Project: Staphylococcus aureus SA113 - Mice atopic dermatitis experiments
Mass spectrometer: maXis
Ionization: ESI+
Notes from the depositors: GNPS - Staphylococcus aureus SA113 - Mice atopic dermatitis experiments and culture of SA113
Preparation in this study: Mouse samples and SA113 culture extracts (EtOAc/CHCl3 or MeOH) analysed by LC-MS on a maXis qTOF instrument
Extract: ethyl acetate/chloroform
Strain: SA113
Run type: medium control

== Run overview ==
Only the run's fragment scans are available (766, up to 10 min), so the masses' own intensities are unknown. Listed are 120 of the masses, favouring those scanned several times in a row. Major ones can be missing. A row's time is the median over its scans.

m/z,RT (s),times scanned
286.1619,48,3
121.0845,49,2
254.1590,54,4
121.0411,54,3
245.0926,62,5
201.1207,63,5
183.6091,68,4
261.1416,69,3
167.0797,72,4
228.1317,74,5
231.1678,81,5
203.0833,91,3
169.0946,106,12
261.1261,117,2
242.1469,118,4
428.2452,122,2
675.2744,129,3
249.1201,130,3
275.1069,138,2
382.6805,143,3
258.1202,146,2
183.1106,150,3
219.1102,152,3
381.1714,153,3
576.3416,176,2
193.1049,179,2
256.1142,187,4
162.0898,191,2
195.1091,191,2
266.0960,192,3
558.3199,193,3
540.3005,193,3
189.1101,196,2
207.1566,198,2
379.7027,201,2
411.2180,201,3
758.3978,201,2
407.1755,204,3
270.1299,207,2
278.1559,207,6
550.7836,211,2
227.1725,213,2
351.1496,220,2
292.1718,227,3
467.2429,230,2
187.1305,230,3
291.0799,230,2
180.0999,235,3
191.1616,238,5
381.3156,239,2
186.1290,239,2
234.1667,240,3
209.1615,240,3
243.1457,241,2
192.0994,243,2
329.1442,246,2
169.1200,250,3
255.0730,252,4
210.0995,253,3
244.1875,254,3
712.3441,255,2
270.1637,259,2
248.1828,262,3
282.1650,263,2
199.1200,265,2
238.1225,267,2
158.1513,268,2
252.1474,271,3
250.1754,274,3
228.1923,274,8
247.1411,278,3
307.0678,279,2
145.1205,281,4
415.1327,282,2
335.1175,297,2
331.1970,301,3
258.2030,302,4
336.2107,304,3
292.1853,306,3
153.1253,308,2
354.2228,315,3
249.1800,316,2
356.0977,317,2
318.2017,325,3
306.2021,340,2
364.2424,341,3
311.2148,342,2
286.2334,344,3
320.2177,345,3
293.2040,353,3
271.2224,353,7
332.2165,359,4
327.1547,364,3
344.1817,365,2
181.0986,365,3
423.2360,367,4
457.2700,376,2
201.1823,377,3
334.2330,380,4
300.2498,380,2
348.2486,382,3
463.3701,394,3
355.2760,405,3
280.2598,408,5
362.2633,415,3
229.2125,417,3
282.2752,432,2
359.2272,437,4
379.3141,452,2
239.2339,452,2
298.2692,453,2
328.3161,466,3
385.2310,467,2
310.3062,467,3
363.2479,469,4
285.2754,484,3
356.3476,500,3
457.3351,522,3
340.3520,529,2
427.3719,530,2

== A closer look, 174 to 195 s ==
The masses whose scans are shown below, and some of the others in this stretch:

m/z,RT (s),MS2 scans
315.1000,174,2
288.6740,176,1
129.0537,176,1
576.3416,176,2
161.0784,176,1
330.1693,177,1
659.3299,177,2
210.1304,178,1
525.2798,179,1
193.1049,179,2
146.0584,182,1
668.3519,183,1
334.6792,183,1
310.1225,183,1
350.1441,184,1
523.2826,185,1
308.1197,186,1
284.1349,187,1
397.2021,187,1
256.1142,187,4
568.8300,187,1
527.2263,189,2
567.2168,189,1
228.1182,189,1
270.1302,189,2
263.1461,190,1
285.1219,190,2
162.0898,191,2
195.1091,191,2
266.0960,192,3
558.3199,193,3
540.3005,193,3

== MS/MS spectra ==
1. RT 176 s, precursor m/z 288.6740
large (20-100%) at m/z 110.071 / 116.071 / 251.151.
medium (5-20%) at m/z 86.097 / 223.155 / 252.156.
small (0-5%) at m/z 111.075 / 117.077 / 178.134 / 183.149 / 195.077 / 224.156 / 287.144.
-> Small ions: 86.097 C5H12N+.

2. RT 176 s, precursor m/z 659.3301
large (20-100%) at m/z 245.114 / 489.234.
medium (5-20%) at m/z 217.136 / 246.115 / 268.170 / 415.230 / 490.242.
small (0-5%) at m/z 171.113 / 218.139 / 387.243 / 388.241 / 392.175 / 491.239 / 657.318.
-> [M+H]+ of C32H46N6O9; probably CC(NC(=O)C(N)C(C)C)C(=O)N1CCCC1C(=O)NC(Cc1ccccc1)C(=O)N1CCCC1C(=O)NC(CCC(=O)O)C(=O)O or a near isomer. (p = 0.78). Likely class: Carboxylic acids and derivatives.
Peaks: 217.136: C13H17N2O+; 268.170: C18H22NO+; 490.242: C26H36NO8+

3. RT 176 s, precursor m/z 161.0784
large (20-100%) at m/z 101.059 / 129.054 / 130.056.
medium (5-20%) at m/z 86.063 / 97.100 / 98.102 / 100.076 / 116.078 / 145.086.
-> C7H13O4+; most likely C7H12O4 as [M+H]+. No structure assigned. (p = 0.96).
Peaks: 101.059: C5H9O2+ loss of C2H4O2; 129.054: C6H9O3+ loss of CH4O
Chance of each structure for C7H12O4 [M+H]+: Dimethyl glutarate, COC(=O)CCCC(=O)OC: 11%; dimethyl 2-methylbutanedioate, COC(=O)CC(C)C(=O)OC: 5%; something else: 84%

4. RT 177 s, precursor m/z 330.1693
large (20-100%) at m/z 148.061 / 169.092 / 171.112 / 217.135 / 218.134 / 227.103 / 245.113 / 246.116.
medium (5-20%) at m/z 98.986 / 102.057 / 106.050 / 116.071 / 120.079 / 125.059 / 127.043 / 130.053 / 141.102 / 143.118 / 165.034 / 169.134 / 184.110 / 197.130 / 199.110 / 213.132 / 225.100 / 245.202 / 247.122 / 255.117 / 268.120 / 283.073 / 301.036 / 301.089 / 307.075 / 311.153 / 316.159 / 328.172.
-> Small ions: 116.071 C5H10NO2+.

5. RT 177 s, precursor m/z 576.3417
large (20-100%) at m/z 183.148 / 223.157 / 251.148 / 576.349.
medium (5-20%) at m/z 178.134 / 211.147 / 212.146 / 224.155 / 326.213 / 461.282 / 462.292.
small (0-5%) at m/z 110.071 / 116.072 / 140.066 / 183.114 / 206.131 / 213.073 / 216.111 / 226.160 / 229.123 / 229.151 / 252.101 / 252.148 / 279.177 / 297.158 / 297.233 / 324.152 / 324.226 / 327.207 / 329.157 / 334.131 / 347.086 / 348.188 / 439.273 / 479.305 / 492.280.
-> C28H46N7O6+; most likely C28H45N7O6 as [M+H]+. No structure assigned. (p = 0.84). Likely class: Polypeptides. A better scan would help confirm this.
Peaks: 110.071: C5H8N3+; 116.072: C5H10NO2+; 178.134: C10H16N3+; 183.114: C9H15N2O2+; 211.147: C16H19+; 213.073: C6H9N6O3+; 216.111: C7H14N5O3+; 226.160: C16H20N+; 229.123: C15H17O2+; 297.233: C20H29N2+; 327.207: C20H27N2O2+; 329.157: C12H21N6O5+; 334.131: C17H20NO6+; 348.188: C13H26N5O6+; 439.273: C25H35N4O3+; 462.292: C27H36N5O2+; 492.280: C24H38N5O6+ loss of C4H8N2; 576.349: precursor
Chance of each structure for C28H45N7O6 [M+H]+: CC(C)CC(NC(=O)C1CCCN1C(=O)C(CC(C)C)NC(=O)C(N)Cc1cnc[nH]1)C(=O)N1CCCC1C(=O)O: 11%; CCC(C)C(NC(=O)C1CCCN1C(=O)C(NC(=O)C(N)Cc1cnc[nH]1)C(C)CC)C(=O)N1CCCC1C(=O)O (in silico): 3%; CCC(C)C(NC(=O)C(N)Cc1cnc[nH]1)C(=O)N1CCCC1C(=O)NC(CC(C)C)C(=O)N1CCCC1C(=O)O (in silico): 3%; something else: 83%

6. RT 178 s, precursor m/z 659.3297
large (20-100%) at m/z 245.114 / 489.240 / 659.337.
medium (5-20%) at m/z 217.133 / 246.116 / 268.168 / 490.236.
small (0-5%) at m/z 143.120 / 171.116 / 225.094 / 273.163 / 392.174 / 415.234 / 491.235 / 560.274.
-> [M+H]+ of C32H46N6O9; probably CC(NC(=O)C(N)C(C)C)C(=O)N1CCCC1C(=O)NC(Cc1ccccc1)C(=O)N1CCCC1C(=O)NC(CCC(=O)O)C(=O)O or a near isomer. (p = 0.77). Likely class: Carboxylic acids and derivatives.
Peaks: 217.133: C13H17N2O+; 659.337: precursor

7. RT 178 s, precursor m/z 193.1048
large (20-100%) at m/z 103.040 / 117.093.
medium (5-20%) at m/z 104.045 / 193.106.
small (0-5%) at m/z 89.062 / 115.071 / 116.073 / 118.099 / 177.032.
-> Ion formula probably C8H17O5+. This ion alone may not settle the call. (p = 0.67).
Peaks: 89.062: C4H9O2+; 103.040: C4H7O3+ loss of C4H10O2; 117.093: C6H13O2+ loss of C2H4O3; 193.106: precursor

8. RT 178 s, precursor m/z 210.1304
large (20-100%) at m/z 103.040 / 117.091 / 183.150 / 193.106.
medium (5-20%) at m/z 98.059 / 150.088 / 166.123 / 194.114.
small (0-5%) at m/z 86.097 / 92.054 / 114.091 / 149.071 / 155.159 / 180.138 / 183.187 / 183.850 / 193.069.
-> C8H20NO5+; most likely C8H16O5 as [M+NH4]+. No structure assigned. (p = 0.83).
Peaks: 103.040: C4H7O3+; 117.091: C6H13O2+ loss of C2H7NO3; 193.106: C8H17O5+ loss of NH3

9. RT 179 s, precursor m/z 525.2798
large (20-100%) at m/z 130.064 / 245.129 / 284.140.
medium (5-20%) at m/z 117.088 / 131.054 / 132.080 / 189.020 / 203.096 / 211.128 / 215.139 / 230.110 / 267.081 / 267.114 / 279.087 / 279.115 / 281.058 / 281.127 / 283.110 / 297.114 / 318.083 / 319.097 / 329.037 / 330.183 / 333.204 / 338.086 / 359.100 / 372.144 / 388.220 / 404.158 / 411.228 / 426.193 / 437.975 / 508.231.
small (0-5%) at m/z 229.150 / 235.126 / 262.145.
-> Tentatively undecaethylene glycol, OCCOCCOCCOCCOCCOCCOCCOCCOCCOCCOCCO (C22H46O12, [M+Na]+). This ion alone may not settle the call. (p = 0.61)

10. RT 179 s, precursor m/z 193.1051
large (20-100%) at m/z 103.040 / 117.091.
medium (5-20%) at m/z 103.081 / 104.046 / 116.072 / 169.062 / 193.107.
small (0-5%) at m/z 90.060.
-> Appears at about the same time as scan 8, and together they fit one molecule, C8H16O5, as [M+NH4]+ there and [M+H]+ here. So this ion is probably C8H17O5+.
Peaks: 103.040: C4H7O3+ loss of C4H10O2; 117.091: C6H13O2+ loss of C2H4O3; 193.107: precursor

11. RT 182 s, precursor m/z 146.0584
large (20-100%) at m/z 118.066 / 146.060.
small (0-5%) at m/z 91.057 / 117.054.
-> The ion is C9H8NO+. (p = 1.00).
Peaks: 118.066: C8H8N+ loss of CO; 146.060: precursor

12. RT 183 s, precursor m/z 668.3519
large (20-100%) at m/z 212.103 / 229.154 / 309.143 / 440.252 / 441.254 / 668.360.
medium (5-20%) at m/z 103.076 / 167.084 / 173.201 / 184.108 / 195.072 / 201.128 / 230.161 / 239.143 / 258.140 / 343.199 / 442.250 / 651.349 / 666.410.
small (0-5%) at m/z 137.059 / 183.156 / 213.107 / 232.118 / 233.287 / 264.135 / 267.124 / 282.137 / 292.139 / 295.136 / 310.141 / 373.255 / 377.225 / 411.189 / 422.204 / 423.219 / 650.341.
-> C30H50N7O10+; most likely C30H49N7O10 as [M+H]+. No structure assigned. (p = 0.96). Likely class: Peptidomimetics.
Peaks: 103.076: C5H11O2+; 173.201: C10H25N2+; 184.108: C8H14N3O2+; 195.072: C4H11N4O5+; 201.128: C14H17O+; 212.103: C9H14N3O3+; 229.154: C11H21N2O3+; 230.161: C9H20N5O2+; 239.143: C17H19O+; 258.140: C6H20N5O6+; 264.135: C13H18N3O3+; 423.219: C15H31N6O8+; 668.360: precursor

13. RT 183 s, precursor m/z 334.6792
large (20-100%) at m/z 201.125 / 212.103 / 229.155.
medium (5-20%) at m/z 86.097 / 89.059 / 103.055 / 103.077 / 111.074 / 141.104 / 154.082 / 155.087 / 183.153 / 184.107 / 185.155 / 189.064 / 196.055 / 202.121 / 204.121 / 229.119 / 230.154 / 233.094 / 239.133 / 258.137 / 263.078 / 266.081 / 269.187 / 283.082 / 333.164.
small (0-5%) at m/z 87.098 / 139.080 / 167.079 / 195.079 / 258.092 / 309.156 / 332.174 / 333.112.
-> Small ions: 103.055 C8H7+, 89.059 C4H9O2+, 86.097 C5H12N+.

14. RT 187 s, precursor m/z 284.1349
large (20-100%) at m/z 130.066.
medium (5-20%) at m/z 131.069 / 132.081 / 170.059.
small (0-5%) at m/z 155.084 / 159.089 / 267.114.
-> [M+H]+ of C16H17N3O2: cyclo(L-Trp-L-Pro), O=C1NC(Cc2c[nH]c3ccccc23)C(=O)N2CCCC12, or an isomer much like it. (p = 0.98). Likely class: Carboxylic acids and derivatives.
Peaks: 130.066: C9H8N+; 132.081: C9H10N+; 170.059: C11H8NO+

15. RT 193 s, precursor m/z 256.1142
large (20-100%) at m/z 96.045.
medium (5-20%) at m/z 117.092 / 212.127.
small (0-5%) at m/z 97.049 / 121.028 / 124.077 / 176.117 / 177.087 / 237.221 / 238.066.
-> Candidate ion formulas, none certain: C12H18NO5+, score 0.25.

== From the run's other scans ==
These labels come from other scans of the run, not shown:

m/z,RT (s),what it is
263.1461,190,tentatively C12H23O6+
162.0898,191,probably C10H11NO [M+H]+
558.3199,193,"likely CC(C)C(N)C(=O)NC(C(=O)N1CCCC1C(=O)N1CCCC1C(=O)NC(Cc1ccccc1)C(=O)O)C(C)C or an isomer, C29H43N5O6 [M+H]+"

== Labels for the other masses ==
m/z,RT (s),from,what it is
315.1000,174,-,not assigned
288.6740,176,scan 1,not assigned
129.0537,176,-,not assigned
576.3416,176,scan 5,probably C28H45N7O6 [M+H]+
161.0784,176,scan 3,probably C7H12O4 [M+H]+
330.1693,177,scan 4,not assigned
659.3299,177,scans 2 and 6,"likely CC(NC(=O)C(N)C(C)C)C(=O)N1CCCC1C(=O)NC(Cc1ccccc1)C(=O)N1CCCC1C(=O)NC(CCC(=O)O)C(=O)O or an isomer, C32H46N6O9 [M+H]+"
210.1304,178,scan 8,probably C8H16O5 [M+NH4]+
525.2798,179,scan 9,"tentatively undecaethylene glycol, C22H46O12 [M+Na]+, usually a lab contaminant"
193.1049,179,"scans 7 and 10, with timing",probably [M+H]+ of the molecule that gives 210.1304 (C8H16O5)
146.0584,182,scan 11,C9H8NO+
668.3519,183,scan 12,probably C30H49N7O10 [M+H]+
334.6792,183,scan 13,not assigned
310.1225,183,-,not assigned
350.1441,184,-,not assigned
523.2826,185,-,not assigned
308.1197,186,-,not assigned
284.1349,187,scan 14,"cyclo(L-Trp-L-Pro) or an isomer, C16H17N3O2 [M+H]+"
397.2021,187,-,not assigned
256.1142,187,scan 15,not assigned
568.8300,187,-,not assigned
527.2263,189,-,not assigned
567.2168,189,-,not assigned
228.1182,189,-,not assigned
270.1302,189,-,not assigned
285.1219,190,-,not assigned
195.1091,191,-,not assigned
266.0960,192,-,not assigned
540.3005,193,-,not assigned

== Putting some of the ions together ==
- At 178 s, 2 masses probably come from one molecule, C8H16O5: 210.1304 [M+NH4]+ and 193.1049 [M+H]+.